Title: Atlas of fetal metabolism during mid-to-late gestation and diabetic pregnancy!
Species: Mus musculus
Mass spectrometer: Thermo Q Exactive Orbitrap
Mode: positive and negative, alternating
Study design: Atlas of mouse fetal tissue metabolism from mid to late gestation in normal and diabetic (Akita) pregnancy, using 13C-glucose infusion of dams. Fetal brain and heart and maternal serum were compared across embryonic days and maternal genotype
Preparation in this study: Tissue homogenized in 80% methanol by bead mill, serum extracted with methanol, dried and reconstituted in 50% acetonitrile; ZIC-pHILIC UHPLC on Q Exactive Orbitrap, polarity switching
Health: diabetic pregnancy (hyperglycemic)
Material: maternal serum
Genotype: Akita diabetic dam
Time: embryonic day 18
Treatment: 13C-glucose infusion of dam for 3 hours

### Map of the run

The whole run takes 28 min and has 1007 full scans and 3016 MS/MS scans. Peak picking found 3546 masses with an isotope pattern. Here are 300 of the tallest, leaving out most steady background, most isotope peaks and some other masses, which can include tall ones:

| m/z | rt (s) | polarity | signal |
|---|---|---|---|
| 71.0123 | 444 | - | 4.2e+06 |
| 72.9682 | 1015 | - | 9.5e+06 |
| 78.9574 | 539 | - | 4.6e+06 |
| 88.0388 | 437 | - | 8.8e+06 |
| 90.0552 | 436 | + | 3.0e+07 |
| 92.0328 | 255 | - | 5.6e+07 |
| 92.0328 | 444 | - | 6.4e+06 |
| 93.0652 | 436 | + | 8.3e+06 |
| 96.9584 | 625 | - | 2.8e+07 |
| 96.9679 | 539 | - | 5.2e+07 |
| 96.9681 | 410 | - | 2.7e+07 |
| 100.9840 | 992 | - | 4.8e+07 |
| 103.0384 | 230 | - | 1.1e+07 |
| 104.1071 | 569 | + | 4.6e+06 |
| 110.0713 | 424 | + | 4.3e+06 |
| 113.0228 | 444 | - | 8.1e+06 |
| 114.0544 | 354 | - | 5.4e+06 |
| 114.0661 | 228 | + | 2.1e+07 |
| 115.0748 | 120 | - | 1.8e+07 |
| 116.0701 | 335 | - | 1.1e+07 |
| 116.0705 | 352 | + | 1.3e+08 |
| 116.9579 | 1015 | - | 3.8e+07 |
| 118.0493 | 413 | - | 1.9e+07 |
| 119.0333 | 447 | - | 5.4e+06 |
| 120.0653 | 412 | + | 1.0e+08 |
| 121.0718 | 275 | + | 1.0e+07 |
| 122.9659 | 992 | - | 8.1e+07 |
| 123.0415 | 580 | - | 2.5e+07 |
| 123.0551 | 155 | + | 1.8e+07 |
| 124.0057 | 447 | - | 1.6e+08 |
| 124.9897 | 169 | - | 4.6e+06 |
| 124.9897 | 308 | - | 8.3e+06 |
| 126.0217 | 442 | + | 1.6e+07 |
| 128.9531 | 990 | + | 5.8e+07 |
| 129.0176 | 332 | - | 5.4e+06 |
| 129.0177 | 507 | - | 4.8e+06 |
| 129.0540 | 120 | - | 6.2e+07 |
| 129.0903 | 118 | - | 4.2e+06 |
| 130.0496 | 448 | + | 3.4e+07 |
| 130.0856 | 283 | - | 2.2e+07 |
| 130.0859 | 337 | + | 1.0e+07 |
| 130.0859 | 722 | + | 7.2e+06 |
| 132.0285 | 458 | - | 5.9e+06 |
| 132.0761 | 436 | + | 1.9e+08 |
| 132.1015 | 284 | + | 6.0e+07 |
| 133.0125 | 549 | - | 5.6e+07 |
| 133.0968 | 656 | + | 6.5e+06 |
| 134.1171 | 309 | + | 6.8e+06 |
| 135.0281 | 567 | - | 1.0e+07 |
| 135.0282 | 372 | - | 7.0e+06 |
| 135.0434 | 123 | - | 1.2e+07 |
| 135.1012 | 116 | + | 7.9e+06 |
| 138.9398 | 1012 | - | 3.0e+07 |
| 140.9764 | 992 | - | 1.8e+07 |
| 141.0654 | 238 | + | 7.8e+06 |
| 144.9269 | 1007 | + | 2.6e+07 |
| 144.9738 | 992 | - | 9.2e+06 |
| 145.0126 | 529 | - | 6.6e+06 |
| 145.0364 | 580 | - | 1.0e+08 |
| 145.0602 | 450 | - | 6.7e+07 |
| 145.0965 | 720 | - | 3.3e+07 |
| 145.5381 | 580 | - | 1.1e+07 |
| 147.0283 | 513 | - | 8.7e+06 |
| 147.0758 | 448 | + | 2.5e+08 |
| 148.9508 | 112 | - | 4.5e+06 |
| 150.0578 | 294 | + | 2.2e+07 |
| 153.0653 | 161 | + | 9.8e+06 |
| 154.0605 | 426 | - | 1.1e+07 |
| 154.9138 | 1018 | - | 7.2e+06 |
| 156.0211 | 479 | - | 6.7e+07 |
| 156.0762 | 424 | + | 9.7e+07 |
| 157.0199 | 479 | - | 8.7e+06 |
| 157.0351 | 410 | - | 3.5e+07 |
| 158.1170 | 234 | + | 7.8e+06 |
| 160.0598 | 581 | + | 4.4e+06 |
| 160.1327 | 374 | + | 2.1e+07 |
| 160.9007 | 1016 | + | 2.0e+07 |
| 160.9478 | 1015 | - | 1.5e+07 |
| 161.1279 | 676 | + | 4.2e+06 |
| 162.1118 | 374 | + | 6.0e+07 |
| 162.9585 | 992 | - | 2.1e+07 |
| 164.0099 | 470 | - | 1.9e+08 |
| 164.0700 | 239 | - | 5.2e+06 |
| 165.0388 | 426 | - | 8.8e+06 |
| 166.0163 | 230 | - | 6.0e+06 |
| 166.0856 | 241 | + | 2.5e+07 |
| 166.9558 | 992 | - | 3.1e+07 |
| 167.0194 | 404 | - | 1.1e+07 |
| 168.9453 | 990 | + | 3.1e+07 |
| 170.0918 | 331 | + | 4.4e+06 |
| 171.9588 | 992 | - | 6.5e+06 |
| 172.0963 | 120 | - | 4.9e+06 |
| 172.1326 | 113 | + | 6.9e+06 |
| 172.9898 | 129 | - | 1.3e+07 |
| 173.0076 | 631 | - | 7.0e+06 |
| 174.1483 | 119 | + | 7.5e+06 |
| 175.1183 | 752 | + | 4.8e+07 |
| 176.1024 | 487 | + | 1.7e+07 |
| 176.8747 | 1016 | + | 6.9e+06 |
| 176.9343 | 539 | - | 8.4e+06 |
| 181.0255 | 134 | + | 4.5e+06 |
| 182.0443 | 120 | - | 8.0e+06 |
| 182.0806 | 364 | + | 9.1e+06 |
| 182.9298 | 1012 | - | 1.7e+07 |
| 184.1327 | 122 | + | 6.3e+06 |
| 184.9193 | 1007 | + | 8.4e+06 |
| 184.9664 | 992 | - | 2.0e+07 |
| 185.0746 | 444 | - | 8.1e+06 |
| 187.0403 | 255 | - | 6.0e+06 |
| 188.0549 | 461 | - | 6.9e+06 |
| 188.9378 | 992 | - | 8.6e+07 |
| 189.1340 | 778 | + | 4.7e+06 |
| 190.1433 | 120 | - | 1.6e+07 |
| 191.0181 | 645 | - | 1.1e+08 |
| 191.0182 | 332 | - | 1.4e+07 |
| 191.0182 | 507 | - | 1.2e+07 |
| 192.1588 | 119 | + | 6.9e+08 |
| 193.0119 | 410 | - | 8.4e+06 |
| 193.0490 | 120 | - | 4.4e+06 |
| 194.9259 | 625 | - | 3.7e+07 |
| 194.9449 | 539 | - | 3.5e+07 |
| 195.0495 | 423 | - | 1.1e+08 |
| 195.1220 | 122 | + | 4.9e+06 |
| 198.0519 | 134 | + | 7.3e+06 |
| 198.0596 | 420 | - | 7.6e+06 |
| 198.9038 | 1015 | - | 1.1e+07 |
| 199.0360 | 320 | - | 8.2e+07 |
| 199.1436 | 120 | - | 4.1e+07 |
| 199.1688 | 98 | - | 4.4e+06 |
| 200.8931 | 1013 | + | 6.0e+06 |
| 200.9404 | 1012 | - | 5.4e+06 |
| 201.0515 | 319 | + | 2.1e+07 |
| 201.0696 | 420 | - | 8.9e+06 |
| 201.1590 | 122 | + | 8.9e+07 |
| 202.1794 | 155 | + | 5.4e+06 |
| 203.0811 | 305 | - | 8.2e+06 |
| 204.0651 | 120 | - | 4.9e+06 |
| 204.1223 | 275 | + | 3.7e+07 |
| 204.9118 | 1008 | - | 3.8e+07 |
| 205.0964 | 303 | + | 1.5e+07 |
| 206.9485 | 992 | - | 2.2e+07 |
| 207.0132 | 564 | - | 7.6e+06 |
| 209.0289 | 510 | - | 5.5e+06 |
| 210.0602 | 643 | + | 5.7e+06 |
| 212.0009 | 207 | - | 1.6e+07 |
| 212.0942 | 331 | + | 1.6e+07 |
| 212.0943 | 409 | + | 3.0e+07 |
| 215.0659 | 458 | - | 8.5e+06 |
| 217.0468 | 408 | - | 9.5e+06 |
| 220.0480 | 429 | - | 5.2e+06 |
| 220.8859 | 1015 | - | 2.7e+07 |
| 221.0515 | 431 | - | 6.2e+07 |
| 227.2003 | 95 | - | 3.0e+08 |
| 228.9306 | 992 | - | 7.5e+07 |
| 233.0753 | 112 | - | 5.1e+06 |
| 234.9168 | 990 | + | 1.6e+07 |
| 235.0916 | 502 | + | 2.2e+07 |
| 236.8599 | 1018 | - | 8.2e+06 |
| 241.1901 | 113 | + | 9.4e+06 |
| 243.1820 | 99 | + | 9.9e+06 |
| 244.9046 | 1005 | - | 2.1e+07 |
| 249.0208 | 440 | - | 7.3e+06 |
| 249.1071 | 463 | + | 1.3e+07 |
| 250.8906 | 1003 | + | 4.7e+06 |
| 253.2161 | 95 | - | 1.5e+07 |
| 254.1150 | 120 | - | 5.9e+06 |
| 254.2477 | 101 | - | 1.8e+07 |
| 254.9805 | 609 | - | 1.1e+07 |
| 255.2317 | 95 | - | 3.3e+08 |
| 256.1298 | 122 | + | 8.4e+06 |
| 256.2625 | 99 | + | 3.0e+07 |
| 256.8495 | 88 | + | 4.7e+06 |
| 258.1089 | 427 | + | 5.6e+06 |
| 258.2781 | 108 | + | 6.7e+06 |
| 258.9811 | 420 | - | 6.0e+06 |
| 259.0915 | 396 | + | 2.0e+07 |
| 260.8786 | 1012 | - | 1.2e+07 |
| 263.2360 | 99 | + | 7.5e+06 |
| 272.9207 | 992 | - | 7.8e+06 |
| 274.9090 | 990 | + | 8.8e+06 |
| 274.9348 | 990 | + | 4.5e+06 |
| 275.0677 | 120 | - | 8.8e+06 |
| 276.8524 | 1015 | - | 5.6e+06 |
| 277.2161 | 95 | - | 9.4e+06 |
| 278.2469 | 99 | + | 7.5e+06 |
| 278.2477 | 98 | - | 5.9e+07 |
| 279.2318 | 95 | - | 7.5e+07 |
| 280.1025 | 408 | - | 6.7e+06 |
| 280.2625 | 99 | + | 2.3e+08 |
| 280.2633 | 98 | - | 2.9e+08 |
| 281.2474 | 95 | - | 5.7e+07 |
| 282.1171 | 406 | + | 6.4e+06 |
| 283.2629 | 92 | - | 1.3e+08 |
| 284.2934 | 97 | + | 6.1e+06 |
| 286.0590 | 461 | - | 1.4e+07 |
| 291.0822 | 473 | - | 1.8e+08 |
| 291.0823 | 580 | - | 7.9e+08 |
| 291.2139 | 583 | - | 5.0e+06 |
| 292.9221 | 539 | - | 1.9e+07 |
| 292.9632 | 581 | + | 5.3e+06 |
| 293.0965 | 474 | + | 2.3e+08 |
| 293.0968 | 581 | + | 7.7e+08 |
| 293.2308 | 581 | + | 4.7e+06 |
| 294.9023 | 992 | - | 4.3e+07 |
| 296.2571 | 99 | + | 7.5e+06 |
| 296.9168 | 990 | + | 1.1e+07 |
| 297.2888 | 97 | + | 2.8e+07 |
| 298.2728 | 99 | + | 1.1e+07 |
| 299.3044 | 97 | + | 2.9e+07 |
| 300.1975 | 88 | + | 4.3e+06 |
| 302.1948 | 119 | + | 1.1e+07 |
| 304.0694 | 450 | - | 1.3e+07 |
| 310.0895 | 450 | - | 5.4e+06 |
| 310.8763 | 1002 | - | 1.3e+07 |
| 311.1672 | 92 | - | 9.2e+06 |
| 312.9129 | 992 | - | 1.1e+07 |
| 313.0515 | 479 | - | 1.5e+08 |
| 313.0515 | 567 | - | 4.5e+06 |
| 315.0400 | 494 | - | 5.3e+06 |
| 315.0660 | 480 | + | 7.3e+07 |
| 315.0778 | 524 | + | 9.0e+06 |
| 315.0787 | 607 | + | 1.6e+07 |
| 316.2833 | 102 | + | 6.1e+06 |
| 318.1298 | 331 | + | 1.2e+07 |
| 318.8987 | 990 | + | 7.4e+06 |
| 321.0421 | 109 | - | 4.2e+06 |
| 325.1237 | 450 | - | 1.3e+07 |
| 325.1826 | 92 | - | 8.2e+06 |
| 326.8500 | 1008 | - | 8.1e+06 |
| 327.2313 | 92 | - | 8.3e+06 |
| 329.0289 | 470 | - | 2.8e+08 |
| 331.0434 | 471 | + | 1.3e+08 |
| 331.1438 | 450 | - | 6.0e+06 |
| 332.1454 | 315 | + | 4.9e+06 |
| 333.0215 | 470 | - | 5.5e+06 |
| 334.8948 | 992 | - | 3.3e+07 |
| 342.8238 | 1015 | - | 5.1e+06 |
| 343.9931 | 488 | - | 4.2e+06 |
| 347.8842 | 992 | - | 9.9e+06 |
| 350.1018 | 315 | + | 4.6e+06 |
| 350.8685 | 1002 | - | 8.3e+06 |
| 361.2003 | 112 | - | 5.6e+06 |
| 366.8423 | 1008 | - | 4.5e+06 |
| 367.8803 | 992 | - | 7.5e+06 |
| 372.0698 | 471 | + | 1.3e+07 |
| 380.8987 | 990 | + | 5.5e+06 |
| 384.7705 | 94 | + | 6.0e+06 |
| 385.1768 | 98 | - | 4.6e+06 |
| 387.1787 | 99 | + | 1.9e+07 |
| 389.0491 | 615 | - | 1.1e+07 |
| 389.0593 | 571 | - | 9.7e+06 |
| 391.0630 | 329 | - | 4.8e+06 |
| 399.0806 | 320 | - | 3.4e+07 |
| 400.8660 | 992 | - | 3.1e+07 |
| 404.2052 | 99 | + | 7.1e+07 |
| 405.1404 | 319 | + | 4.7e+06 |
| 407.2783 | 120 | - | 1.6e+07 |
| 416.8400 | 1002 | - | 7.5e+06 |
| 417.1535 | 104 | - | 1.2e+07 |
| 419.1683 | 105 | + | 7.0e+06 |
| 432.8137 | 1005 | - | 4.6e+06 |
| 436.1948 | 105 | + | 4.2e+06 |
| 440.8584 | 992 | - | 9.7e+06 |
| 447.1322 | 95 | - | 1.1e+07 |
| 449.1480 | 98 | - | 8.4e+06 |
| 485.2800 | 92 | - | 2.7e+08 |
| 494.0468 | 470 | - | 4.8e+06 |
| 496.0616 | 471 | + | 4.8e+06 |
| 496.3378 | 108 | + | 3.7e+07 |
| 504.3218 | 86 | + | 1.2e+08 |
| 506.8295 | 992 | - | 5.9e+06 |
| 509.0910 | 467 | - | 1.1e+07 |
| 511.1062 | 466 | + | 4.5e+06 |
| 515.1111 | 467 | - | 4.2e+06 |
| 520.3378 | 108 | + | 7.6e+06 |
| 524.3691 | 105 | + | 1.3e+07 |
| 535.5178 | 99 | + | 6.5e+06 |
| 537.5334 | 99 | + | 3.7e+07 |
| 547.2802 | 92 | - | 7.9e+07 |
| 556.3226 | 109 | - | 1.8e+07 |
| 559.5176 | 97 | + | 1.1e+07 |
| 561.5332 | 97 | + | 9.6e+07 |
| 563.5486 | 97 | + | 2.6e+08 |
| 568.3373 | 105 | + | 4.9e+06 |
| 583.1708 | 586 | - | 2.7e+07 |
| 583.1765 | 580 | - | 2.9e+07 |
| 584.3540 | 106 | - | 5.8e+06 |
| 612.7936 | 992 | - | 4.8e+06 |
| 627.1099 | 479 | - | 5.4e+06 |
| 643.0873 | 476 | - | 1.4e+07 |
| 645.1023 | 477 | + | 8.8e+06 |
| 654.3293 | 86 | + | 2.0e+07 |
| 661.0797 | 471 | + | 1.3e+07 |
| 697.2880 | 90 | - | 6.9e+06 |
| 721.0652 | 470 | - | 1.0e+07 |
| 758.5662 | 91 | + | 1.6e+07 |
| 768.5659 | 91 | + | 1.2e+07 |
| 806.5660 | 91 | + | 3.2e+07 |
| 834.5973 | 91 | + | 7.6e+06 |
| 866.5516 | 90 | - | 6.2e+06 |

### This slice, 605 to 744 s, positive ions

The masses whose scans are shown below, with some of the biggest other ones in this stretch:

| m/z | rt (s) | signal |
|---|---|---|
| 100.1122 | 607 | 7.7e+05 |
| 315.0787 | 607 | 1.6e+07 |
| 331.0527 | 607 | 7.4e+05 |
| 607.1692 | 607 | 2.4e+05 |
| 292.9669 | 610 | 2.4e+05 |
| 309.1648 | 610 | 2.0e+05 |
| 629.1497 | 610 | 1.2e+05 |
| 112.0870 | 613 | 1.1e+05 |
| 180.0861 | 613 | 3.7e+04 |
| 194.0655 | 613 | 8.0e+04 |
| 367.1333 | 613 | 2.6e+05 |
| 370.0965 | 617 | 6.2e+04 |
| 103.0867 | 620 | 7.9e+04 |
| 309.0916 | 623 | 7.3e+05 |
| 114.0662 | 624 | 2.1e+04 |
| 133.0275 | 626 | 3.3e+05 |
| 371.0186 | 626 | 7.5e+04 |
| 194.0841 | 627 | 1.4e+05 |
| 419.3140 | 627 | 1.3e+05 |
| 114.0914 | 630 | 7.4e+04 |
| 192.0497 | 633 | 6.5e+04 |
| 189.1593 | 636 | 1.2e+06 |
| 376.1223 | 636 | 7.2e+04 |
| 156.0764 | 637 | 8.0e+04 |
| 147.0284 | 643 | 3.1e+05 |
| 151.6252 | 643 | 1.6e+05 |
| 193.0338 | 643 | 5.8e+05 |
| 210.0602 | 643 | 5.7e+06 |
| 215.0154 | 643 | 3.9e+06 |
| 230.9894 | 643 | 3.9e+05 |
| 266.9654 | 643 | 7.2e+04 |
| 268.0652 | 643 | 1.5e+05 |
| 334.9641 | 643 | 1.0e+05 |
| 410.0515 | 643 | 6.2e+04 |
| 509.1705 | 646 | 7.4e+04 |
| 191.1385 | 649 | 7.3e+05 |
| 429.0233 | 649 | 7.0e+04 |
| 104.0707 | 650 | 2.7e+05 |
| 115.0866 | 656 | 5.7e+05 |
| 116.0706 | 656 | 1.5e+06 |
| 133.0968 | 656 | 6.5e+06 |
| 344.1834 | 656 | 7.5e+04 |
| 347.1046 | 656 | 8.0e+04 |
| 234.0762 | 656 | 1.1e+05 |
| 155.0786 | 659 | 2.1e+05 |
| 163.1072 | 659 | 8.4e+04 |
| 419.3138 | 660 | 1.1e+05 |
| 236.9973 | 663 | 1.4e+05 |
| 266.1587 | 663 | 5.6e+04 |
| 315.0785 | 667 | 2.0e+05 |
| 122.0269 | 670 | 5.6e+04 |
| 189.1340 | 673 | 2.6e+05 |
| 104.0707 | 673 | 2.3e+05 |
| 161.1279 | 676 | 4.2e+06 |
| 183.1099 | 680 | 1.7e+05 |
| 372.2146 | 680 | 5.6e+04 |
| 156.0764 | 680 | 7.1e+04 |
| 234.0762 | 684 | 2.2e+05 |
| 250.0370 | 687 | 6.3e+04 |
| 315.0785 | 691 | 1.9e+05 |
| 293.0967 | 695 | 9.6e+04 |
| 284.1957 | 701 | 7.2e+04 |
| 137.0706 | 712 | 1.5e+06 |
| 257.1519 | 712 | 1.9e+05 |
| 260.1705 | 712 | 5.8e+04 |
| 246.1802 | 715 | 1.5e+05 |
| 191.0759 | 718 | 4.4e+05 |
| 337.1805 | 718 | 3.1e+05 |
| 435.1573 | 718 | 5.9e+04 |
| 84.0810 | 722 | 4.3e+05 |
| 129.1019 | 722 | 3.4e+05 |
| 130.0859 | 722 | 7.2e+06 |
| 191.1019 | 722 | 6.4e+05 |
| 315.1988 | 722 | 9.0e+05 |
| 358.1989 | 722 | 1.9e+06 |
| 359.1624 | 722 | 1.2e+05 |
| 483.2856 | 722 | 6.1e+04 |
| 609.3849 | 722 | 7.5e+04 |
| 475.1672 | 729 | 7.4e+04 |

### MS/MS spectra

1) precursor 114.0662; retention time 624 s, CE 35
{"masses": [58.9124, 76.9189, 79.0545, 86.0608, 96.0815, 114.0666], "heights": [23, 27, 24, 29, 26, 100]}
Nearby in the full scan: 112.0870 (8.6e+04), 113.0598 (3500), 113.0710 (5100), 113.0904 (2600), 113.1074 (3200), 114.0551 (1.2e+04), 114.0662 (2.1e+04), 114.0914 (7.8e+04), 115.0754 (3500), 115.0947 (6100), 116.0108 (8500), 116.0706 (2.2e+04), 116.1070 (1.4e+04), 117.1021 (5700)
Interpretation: Composition C4H8N3O+; not identified further. A better scan would help confirm this. The spectrum may be mixed.

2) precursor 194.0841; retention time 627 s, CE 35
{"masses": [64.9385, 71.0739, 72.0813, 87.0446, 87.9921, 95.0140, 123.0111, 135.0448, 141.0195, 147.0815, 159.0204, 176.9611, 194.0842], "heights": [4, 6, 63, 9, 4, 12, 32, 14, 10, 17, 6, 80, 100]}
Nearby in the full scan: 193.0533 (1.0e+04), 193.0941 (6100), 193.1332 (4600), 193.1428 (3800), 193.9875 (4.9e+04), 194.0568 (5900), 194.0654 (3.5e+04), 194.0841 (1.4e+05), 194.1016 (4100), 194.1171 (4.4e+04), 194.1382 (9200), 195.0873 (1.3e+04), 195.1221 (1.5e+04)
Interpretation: Composition C7H16NO3S+; not identified further. Another ion of the same compound would help confirm this. The spectrum may be mixed.

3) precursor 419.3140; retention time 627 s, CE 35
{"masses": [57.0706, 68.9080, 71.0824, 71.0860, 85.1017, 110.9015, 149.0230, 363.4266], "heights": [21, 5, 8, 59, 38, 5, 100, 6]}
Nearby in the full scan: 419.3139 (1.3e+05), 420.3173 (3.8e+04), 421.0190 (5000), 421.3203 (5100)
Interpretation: Ion C26H43O4+, likely [M+H]+ of C26H42O4; structure open. Estimated probability 0.94. Likely class: Benzene and substituted derivatives.
Peak assignments:
- 149.0230 C8H5O3+
- 85.1017 C6H13+
- 71.0860 C5H11+
- 57.0706 C4H9+

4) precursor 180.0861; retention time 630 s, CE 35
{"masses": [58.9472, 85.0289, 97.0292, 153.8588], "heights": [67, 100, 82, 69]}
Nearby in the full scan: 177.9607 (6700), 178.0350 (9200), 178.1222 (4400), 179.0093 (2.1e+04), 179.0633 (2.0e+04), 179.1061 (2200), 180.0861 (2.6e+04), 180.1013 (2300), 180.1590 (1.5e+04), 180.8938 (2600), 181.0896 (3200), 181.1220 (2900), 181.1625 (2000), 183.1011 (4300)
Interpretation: Tentative composition C6H14NO5+. Estimated probability 0.55.
Peak assignments:
- 97.0292 C5H5O2+
- 85.0289 C4H5O2+

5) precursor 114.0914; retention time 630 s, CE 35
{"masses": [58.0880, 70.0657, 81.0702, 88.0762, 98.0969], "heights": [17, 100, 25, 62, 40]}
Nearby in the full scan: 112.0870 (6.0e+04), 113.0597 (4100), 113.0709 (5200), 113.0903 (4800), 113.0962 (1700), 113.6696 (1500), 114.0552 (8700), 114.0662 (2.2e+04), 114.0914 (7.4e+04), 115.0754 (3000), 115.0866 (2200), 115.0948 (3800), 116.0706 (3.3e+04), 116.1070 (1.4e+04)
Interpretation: Ion C6H12NO+, likely [M+H]+ of C6H11NO; structure open. Estimated probability 0.82.
Peak assignments:
- 88.0762 C4H10NO+
- 70.0657 C4H8N+
Ranked candidates for C6H13NO2 [M+H-H2O]+:
- 0.10 4-(2-Hydroxyethyl)morpholine, OCCN1CCOCC1
- 0.90 not listed

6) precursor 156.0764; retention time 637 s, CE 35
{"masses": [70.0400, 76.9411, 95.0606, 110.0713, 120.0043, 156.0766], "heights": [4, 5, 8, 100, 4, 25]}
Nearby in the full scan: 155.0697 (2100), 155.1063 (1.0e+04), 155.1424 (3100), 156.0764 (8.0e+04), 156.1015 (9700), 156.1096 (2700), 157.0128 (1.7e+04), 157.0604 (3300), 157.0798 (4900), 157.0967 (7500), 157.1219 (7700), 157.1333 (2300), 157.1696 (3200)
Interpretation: Ion C6H10N3O2+, likely [M+H]+ of C6H9N3O2; structure open. Estimated probability 0.80.
Peak assignments:
- 156.0766 precursor
- 110.0713 C5H8N3+
- 95.0606 C5H7N2+
Ranked candidates for C6H9N3O2 [M+H]+:
- 0.44 histidine, NC(Cc1c[nH]cn1)C(=O)O
- 0.56 not listed

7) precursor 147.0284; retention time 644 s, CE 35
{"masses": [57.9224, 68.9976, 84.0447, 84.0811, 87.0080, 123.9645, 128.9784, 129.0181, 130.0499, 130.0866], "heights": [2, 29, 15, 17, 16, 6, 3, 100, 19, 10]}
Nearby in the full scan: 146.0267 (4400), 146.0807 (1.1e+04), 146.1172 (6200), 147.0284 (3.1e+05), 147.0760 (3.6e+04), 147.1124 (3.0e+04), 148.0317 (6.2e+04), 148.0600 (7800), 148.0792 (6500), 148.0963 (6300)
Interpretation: Precursor loses H2O to 129.0181, C2H4O2 to 87.0080. Low-mass fragments fit 87.0080 C3H3O3+, 84.0447 C4H6NO+. Commonly read as 84.0447 (glutamate or glutamine fragment), though other structures fit.

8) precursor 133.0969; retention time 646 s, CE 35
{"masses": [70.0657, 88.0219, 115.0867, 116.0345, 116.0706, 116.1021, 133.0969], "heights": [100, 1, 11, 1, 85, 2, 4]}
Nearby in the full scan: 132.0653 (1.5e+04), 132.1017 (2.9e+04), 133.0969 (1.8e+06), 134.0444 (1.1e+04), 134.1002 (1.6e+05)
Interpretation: Likely Ornithine, NCCCC(N)C(=O)O (C5H12N2O2, [M+H]+). Estimated probability 0.83. Likely class: Carboxylic acids and derivatives.
Peak assignments:
- 133.0969 precursor
- 116.0706 C5H10NO2+
- 115.0867 C5H11N2O+
- 70.0657 C4H8N+
Ranked candidates for C5H12N2O2 [M+H]+:
- 0.83 Ornithine, NCCCC(N)C(=O)O
- 0.17 not listed

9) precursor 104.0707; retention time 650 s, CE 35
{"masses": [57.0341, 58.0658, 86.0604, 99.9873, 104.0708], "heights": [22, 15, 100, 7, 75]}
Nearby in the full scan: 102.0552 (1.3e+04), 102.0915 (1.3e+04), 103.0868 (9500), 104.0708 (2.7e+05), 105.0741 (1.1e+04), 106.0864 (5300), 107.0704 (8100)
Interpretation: Tentatively 3-aminoisobutanoic acid, CC(CN)C(=O)O (C4H9NO2, [M+H]+). Estimated probability 0.62.
Peak assignments:
- 104.0708 precursor
- 86.0604 C4H8NO+
- 58.0658 C3H8N+
- 57.0341 C3H5O+
Ranked candidates for C4H9NO2 [M+H]+:
- 0.62 3-aminoisobutanoic acid, CC(CN)C(=O)O
- 0.38 not listed

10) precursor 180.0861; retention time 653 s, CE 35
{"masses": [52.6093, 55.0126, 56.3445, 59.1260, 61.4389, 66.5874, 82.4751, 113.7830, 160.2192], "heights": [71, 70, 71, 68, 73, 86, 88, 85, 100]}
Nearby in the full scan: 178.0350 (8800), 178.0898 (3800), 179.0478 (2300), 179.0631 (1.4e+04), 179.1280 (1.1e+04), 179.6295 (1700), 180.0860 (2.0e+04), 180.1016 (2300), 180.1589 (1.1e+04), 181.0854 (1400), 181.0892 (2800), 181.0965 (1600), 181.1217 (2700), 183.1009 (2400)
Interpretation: Tentative composition C6H14NO5+. A better scan would help confirm this. Some main peaks are unassigned, so the spectrum may be mixed.

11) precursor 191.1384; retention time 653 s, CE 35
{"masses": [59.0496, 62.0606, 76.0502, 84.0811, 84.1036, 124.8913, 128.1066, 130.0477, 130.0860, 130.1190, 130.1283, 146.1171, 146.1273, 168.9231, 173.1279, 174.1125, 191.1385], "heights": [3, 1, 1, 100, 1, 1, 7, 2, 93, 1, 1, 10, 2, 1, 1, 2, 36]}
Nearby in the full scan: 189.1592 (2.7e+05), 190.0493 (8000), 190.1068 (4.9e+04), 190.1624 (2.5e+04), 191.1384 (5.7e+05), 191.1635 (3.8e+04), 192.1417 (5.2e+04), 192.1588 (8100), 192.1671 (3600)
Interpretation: Likely 2-amino-6-(2-hydroxyethylamino)hexanoic acid, NC(CCCCNCCO)C(=O)O (C8H18N2O3, [M+H]+). Estimated probability 0.74. Likely class: Carboxylic acids and derivatives.
Peak assignments:
- 191.1385 precursor
- 146.1171 C7H16NO2+
- 130.0860 C6H12NO2+
- 128.1066 C7H14NO+
- 84.0811 C5H10N+
Ranked candidates for C8H18N2O3 [M+H]+:
- 0.74 2-amino-6-(2-hydroxyethylamino)hexanoic acid, NC(CCCCNCCO)C(=O)O
- 0.26 not listed

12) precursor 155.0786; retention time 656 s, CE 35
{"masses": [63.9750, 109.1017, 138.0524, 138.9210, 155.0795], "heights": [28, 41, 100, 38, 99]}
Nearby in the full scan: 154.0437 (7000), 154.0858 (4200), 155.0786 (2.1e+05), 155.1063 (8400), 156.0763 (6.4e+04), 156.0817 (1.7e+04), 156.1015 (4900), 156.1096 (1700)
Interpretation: Appears at about the same time as scan 8, and together they fit one molecule, C5H12N2O2, as [M+H]+ there and [M+Na]+ here. That would make the ion C5H12N2NaO2+.

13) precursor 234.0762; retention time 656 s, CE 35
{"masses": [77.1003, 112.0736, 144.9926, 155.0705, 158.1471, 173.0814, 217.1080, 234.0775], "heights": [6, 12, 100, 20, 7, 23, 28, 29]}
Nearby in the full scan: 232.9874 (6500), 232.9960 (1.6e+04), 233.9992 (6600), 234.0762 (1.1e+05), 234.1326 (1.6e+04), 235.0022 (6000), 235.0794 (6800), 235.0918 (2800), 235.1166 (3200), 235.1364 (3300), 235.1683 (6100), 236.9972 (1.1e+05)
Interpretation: Tentatively C[N+](C)(CCO)CCCS(=O)(=O)[O-] (C7H17NO4S, [M+Na]+). Estimated probability 0.59. Likely class: Organic sulfonic acids and derivatives.
Peak assignments:
- 234.0775 precursor
- 144.9926 C3H6NaO3S+
- 112.0736 C4H11NNaO+
Ranked candidates for C7H17NO4S [M+Na]+:
- 0.59 C[N+](C)(CCO)CCCS(=O)(=O)[O-]
- 0.41 not listed

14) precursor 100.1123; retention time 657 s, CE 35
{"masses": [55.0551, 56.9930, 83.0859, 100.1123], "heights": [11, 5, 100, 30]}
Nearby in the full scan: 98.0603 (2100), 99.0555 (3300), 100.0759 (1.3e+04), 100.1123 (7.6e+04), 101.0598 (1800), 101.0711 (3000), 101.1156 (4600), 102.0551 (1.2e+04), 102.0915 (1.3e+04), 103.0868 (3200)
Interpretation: Tentative composition C6H14N+. Estimated probability 0.74.
Peak assignments:
- 100.1123 precursor
- 83.0859 C6H11+
- 55.0551 C4H7+

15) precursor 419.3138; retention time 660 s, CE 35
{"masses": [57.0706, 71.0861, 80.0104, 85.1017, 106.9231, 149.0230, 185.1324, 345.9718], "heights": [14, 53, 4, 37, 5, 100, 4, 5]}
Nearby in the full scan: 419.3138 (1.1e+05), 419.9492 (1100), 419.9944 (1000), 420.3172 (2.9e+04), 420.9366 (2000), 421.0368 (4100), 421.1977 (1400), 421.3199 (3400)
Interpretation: Ranked ion formulas (unconfirmed): C26H43O4+ 0.87. Assuming C26H43O4+: peaks explained: 185.1324 C14H17+, 149.0230 C8H5O3+, 85.1017 C6H13+, 71.0861 C5H11+, 57.0706 C4H9+. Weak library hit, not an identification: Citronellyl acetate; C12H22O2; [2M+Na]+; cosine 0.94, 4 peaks.

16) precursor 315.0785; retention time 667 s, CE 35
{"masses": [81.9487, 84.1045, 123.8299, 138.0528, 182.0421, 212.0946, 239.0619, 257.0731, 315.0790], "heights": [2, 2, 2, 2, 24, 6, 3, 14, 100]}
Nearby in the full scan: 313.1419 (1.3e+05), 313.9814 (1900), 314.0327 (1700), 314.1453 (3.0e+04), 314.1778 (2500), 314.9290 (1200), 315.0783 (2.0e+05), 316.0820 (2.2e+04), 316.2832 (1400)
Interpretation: Tentatively EDTA, O=C(O)CN(CCN(CC(=O)O)CC(=O)O)CC(=O)O (C10H16N2O8, [M+Na]+). Estimated probability 0.53. Likely class: Carboxylic acids and derivatives.
Peak assignments:
- 315.0790 precursor
- 257.0731 C8H14N2NaO6+
- 182.0421 C6H9NNaO4+
- 138.0528 C5H9NNaO2+
Ranked candidates for C10H16N2O8 [M+Na]+:
- 0.53 EDTA, O=C(O)CN(CCN(CC(=O)O)CC(=O)O)CC(=O)O
- 0.04 C=C(OO)N(CCN(CC(=O)O)CC(=O)O)C(=C)OO
- 0.43 not listed

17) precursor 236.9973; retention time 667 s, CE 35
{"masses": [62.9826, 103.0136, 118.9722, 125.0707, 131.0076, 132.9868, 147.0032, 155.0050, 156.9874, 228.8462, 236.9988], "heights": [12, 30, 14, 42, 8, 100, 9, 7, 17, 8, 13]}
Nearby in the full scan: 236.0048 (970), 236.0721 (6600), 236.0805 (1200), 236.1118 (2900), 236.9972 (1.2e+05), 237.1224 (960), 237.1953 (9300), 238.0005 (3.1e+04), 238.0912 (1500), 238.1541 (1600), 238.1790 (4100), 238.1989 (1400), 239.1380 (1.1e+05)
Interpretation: Reads as inorganic or metal-containing ion. Estimated probability 0.80.

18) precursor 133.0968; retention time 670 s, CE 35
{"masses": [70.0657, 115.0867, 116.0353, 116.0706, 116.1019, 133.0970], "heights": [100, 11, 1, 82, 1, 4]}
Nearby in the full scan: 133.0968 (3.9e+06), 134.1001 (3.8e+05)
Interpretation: Likely Ornithine, NCCCC(N)C(=O)O (C5H12N2O2, [M+H]+). Estimated probability 0.83. Likely class: Carboxylic acids and derivatives.
Peak assignments:
- 133.0970 precursor
- 116.0706 C5H10NO2+
- 115.0867 C5H11N2O+
- 70.0657 C4H8N+
Ranked candidates for C5H12N2O2 [M+H]+:
- 0.83 Ornithine, NCCCC(N)C(=O)O
- 0.17 not listed

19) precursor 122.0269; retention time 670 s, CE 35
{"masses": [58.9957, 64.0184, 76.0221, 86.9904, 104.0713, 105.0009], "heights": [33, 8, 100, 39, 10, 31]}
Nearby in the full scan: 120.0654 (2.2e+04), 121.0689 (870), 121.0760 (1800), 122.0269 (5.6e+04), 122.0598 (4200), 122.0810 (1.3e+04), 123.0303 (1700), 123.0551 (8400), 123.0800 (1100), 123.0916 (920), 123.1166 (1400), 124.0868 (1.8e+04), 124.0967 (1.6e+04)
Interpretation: Tentatively Cysteine, NC(CS)C(=O)O (C3H7NO2S, [M+H]+). Estimated probability 0.57. Likely class: Carboxylic acids and derivatives.
Peak assignments:
- 105.0009 C3H5O2S+
- 86.9904 C3H3OS+
- 76.0221 C2H6NS+
- 58.9957 C2H3S+
Ranked candidates for C3H7NO2S [M+H]+:
- 0.57 Cysteine, NC(CS)C(=O)O
- 0.43 not listed

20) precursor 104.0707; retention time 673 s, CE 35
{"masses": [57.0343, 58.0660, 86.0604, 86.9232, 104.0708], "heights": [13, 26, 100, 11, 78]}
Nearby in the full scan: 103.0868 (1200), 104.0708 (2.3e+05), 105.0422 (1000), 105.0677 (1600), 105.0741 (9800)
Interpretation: Tentatively 3-aminoisobutanoic acid, CC(CN)C(=O)O (C4H9NO2, [M+H]+). Estimated probability 0.62.
Peak assignments:
- 104.0708 precursor
- 86.0604 C4H8NO+
- 58.0660 C3H8N+
- 57.0343 C3H5O+
Ranked candidates for C4H9NO2 [M+H]+:
- 0.62 3-aminoisobutanoic acid, CC(CN)C(=O)O
- 0.38 not listed

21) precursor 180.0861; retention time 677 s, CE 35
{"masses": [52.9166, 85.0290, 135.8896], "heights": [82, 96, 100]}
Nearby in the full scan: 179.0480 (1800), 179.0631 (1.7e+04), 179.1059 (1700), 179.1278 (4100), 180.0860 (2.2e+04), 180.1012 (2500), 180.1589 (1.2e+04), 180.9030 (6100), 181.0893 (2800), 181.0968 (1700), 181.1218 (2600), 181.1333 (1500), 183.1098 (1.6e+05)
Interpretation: Tentative composition C6H14NO5+. A better scan would help confirm this.

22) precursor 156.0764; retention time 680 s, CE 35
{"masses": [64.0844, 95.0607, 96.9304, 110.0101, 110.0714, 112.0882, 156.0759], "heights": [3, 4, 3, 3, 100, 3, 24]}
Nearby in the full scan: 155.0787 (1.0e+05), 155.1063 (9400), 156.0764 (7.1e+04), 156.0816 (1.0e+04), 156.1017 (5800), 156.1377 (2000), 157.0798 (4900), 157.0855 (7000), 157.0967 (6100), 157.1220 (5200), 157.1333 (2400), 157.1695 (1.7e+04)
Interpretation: Ion C6H10N3O2+, likely [M+H]+ of C6H9N3O2; structure open. Estimated probability 0.70. Likely class: Carboxylic acids and derivatives.
Peak assignments:
- 156.0759 precursor
- 110.0714 C5H8N3+
Ranked candidates for C6H9N3O2 [M+H]+:
- 0.33 histidine, NC(Cc1c[nH]cn1)C(=O)O
- 0.67 not listed

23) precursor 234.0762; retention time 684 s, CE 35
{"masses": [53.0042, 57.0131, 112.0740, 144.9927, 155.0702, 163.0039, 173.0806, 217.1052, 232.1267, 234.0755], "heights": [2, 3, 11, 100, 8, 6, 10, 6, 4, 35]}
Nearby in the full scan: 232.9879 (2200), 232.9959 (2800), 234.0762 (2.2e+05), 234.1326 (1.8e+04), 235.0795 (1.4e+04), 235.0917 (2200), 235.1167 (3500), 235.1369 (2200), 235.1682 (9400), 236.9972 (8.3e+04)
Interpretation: Tentatively C[N+](C)(CCO)CCCS(=O)(=O)[O-] (C7H17NO4S, [M+Na]+). Estimated probability 0.58. Likely class: Organic sulfonic acids and derivatives.
Peak assignments:
- 234.0755 precursor
- 163.0039 C3H8NaO4S+
- 144.9927 C3H6NaO3S+
- 112.0740 C4H11NNaO+
Ranked candidates for C7H17NO4S [M+Na]+:
- 0.58 C[N+](C)(CCO)CCCS(=O)(=O)[O-]
- 0.42 not listed

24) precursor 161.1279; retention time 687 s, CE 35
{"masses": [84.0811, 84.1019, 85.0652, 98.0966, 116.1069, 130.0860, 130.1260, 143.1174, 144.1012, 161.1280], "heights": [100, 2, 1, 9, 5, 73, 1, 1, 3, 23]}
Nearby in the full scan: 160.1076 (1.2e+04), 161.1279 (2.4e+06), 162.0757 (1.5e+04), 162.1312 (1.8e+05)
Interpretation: N-Methyllysine, C7H16N2O2, [M+H]+, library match (level 2). SMILES O=C(O)C(N)CCCCNC.
Peak assignments:
- 161.1280 precursor
- 144.1012 C7H14NO2+
- 143.1174 C7H15N2O+
- 130.0860 C6H12NO2+
- 116.1069 C6H14NO+
- 98.0966 C6H12N+
- 85.0652 C5H9O+
- 84.0811 C5H10N+

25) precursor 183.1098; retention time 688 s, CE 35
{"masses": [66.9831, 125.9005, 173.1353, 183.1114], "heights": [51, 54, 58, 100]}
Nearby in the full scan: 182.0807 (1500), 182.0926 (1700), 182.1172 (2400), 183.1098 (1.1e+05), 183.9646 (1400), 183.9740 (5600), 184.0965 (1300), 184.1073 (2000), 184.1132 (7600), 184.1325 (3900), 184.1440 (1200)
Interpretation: Comes out with scan 24, and together they fit one molecule, C7H16N2O2, as [M+H]+ there and [M+Na]+ here. So this ion is probably C7H16N2NaO2+.

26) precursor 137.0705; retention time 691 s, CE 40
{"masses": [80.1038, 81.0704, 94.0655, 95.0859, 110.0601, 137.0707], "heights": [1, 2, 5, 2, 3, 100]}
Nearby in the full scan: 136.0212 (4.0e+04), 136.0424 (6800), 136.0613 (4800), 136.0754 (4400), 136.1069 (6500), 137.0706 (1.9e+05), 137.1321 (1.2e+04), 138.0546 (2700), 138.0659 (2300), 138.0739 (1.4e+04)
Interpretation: Tentatively 1-Methylnicotinamide, C[n+]1cccc(C(N)=O)c1 (C7H9N2O, [M]+). Estimated probability 0.59. Likely class: Pyridines and derivatives.
Peak assignments:
- 137.0707 precursor
- 110.0601 C6H8NO+
- 94.0655 C6H8N+
- 81.0704 C6H9+
Ranked candidates for C7H9N2O [M]+:
- 0.59 1-Methylnicotinamide, C[n+]1cccc(C(N)=O)c1
- 0.41 not listed

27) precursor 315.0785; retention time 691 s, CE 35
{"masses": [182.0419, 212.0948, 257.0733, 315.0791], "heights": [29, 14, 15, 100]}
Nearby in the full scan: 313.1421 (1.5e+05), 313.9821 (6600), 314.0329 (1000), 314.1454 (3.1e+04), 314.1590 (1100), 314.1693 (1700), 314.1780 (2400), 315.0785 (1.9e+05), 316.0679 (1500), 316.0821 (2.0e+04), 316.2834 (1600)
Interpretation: Tentatively EDTA, O=C(O)CN(CCN(CC(=O)O)CC(=O)O)CC(=O)O (C10H16N2O8, [M+Na]+). Estimated probability 0.53. Likely class: Carboxylic acids and derivatives.
Peak assignments:
- 315.0791 precursor
- 257.0733 C8H14N2NaO6+
- 182.0419 C6H9NNaO4+
Ranked candidates for C10H16N2O8 [M+Na]+:
- 0.53 EDTA, O=C(O)CN(CCN(CC(=O)O)CC(=O)O)CC(=O)O
- 0.04 C=C(OO)N(CCN(CC(=O)O)CC(=O)O)C(=C)OO
- 0.43 not listed

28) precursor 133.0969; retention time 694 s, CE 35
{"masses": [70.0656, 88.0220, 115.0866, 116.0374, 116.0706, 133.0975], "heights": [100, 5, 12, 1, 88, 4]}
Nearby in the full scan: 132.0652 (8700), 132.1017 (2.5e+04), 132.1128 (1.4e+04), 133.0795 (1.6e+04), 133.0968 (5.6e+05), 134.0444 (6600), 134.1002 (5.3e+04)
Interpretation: Likely Ornithine, NCCCC(N)C(=O)O (C5H12N2O2, [M+H]+). Estimated probability 0.83. Likely class: Carboxylic acids and derivatives.
Peak assignments:
- 133.0975 precursor
- 116.0706 C5H10NO2+
- 115.0866 C5H11N2O+
- 70.0656 C4H8N+
Ranked candidates for C5H12N2O2 [M+H]+:
- 0.83 Ornithine, NCCCC(N)C(=O)O
- 0.17 not listed

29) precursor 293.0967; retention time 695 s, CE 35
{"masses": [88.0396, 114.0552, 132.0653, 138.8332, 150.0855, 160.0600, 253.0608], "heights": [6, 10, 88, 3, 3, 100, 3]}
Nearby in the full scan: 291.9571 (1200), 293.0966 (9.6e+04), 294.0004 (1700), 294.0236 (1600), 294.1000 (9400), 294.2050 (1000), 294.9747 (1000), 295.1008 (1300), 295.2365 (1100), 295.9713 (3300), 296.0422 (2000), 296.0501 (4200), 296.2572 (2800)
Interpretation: Likely EDTA, O=C(O)CN(CCN(CC(=O)O)CC(=O)O)CC(=O)O or a close isomer (C10H16N2O8, [M+H]+). Estimated probability 0.84. Likely class: Carboxylic acids and derivatives.
Peak assignments:
- 160.0600 C6H10NO4+
- 132.0653 C5H10NO3+
- 114.0552 C5H8NO2+
- 88.0396 C3H6NO2+
Ranked candidates for C10H16N2O8 [M+H]+:
- 0.47 EDTA, O=C(O)CN(CCN(CC(=O)O)CC(=O)O)CC(=O)O
- 0.53 not listed

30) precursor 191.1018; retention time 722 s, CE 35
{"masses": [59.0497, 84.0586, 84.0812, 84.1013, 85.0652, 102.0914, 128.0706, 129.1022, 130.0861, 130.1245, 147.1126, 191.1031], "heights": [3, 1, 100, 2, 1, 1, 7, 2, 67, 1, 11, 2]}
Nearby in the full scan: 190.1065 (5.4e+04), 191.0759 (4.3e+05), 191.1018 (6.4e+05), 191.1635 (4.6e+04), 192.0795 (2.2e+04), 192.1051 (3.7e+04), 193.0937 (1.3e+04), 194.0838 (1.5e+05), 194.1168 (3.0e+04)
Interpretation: Composition C7H15N2O4+; not identified further. Estimated probability 1.00. Likely class: Carboxylic acids and derivatives.
Peak assignments:
- 191.1031 precursor
- 147.1126 C6H15N2O2+
- 130.0861 C6H12NO2+
- 128.0706 C6H10NO2+
- 84.0812 C5H10N+
Ranked candidates for C7H14N2O4 [M+H]+:
- 0.24 6-amino-2-(carboxyamino)hexanoic acid, NCCCCC(NC(=O)O)C(=O)O
- 0.13 Lysine Nz-Carboxylic Acid, NC(CCCCNC(=O)O)C(=O)O
- 0.63 not listed

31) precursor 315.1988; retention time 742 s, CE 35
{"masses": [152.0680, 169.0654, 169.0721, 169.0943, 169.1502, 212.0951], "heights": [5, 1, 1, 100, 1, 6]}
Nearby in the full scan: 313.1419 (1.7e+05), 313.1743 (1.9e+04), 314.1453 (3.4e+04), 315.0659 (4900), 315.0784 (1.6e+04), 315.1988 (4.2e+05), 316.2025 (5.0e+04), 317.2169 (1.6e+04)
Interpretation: Composition C12H28N4NaO4+; not identified further. Estimated probability 0.97.
Peak assignments:
- 169.0943 C6H14N2NaO2+
- 152.0680 C6H11NNaO2+

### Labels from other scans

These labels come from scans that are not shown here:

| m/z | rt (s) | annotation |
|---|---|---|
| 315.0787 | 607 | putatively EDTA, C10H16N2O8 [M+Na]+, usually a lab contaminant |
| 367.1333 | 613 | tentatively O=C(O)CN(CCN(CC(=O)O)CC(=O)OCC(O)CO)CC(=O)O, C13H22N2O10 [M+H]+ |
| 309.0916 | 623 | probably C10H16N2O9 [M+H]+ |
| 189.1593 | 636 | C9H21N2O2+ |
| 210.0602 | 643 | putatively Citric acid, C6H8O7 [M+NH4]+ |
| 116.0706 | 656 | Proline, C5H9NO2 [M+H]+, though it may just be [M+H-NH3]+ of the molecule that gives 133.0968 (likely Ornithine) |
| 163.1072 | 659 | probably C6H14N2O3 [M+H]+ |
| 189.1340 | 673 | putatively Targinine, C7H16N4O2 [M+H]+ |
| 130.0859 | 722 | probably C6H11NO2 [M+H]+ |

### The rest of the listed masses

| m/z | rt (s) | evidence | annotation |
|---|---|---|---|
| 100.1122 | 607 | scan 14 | tentatively C6H14N+ |
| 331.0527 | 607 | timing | probably [M+K]+ of the molecule that gives 315.0787 (putatively EDTA), usually a lab contaminant |
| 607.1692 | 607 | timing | probably [2M+Na]+ of the molecule that gives 315.0787 (putatively EDTA), usually a lab contaminant |
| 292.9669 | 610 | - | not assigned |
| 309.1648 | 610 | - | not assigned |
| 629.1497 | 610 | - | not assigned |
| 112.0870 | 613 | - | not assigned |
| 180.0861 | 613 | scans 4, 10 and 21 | tentatively C6H14NO5+ |
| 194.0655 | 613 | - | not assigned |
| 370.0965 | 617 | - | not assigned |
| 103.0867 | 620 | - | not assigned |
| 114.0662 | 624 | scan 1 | probably C4H8N3O+ (the spectrum may be mixed) |
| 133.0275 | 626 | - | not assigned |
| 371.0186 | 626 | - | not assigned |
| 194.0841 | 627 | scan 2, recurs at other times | probably C7H16NO3S+ (the spectrum may be mixed) (perhaps background, or a peak's tail) |
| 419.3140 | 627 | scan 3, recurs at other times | probably C26H42O4 [M+H]+ (perhaps background, or a peak's tail) |
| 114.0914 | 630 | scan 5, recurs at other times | probably C6H11NO [M+H]+ (perhaps background, or a peak's tail) |
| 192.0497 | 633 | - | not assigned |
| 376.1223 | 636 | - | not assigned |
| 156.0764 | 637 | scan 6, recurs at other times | probably C6H9N3O2 [M+H]+ (perhaps background, or a peak's tail) |
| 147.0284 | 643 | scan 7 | not assigned |
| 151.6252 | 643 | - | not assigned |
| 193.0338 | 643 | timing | probably [M+H]+ of the molecule that gives 210.0602 (putatively Citric acid) |
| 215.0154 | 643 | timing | probably [M+Na]+ of the molecule that gives 210.0602 (putatively Citric acid) |
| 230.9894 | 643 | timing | probably [M+K]+ of the molecule that gives 210.0602 (putatively Citric acid) |
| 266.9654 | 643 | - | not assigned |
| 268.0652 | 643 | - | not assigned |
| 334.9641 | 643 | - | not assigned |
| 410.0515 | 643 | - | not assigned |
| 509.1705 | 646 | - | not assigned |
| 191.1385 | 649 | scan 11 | likely 2-amino-6-(2-hydroxyethylamino)hexanoic acid, C8H18N2O3 [M+H]+ |
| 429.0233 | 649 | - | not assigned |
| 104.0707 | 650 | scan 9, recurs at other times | tentatively 3-aminoisobutanoic acid, C4H9NO2 [M+H]+ (perhaps background, or a peak's tail) |
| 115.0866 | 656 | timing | probably [M+H-H2O]+ of the molecule that gives 133.0968 (likely Ornithine) |
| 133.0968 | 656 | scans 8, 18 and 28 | likely Ornithine, C5H12N2O2 [M+H]+ |
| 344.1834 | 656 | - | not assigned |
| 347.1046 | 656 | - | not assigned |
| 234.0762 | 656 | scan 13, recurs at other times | tentatively C[N+](C)(CCO)CCCS(=O)(=O)[O-], C7H17NO4S [M+Na]+, usually a lab contaminant (perhaps background, or a peak's tail) |
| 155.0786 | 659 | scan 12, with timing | probably [M+Na]+ of the molecule that gives 133.0968 (likely Ornithine) |
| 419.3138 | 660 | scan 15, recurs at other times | not assigned (perhaps background, or a peak's tail) |
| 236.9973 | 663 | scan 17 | probably an inorganic or metal-containing ion |
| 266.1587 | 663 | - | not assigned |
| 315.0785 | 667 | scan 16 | tentatively EDTA, C10H16N2O8 [M+Na]+, usually a lab contaminant |
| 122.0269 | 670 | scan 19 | tentatively Cysteine, C3H7NO2S [M+H]+ |
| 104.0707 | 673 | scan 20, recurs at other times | tentatively 3-aminoisobutanoic acid, C4H9NO2 [M+H]+ (perhaps background, or a peak's tail) |
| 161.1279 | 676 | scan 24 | putatively N-Methyllysine, C7H16N2O2 [M+H]+ |
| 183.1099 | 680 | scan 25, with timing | probably [M+Na]+ of the molecule that gives 161.1279 (putatively N-Methyllysine) |
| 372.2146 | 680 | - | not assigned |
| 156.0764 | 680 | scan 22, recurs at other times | probably C6H9N3O2 [M+H]+ (perhaps background, or a peak's tail) |
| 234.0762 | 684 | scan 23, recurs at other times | tentatively C[N+](C)(CCO)CCCS(=O)(=O)[O-], C7H17NO4S [M+Na]+, usually a lab contaminant (perhaps background, or a peak's tail) |
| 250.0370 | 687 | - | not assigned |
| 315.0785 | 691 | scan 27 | tentatively EDTA, C10H16N2O8 [M+Na]+, usually a lab contaminant |
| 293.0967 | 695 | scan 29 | likely EDTA or an isomer, C10H16N2O8 [M+H]+, usually a lab contaminant |
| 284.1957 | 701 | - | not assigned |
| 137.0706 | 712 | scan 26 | tentatively 1-Methylnicotinamide, C7H9N2O [M]+ |
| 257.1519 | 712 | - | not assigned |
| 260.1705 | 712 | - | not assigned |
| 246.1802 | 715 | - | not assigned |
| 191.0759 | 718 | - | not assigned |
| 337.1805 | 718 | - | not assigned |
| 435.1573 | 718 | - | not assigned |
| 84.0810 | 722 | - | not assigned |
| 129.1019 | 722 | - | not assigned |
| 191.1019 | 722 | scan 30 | C7H15N2O4+ |
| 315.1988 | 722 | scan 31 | C12H28N4NaO4+ |
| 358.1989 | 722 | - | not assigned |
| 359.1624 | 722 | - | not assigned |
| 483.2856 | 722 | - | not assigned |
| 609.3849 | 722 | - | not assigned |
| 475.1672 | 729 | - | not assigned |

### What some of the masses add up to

- At 607 s, 3 masses probably come from one molecule, putatively EDTA (C10H16N2O8), usually a lab contaminant: 315.0787 [M+Na]+, 331.0527 [M+K]+ and 607.1692 [2M+Na]+.
- At 643 s, 4 masses probably come from one molecule, putatively Citric acid (C6H8O7): 210.0602 [M+NH4]+, 193.0338 [M+H]+, 215.0154 [M+Na]+ and 230.9894 [M+K]+.
- At 656 s, 3 masses probably come from one molecule, likely Ornithine (C5H12N2O2): 133.0968 [M+H]+, 155.0786 [M+Na]+ and 115.0866 [M+H-H2O]+.
- At 676 s, 2 masses probably come from one molecule, putatively N-Methyllysine (C7H16N2O2): 161.1279 [M+H]+ and 183.1099 [M+Na]+.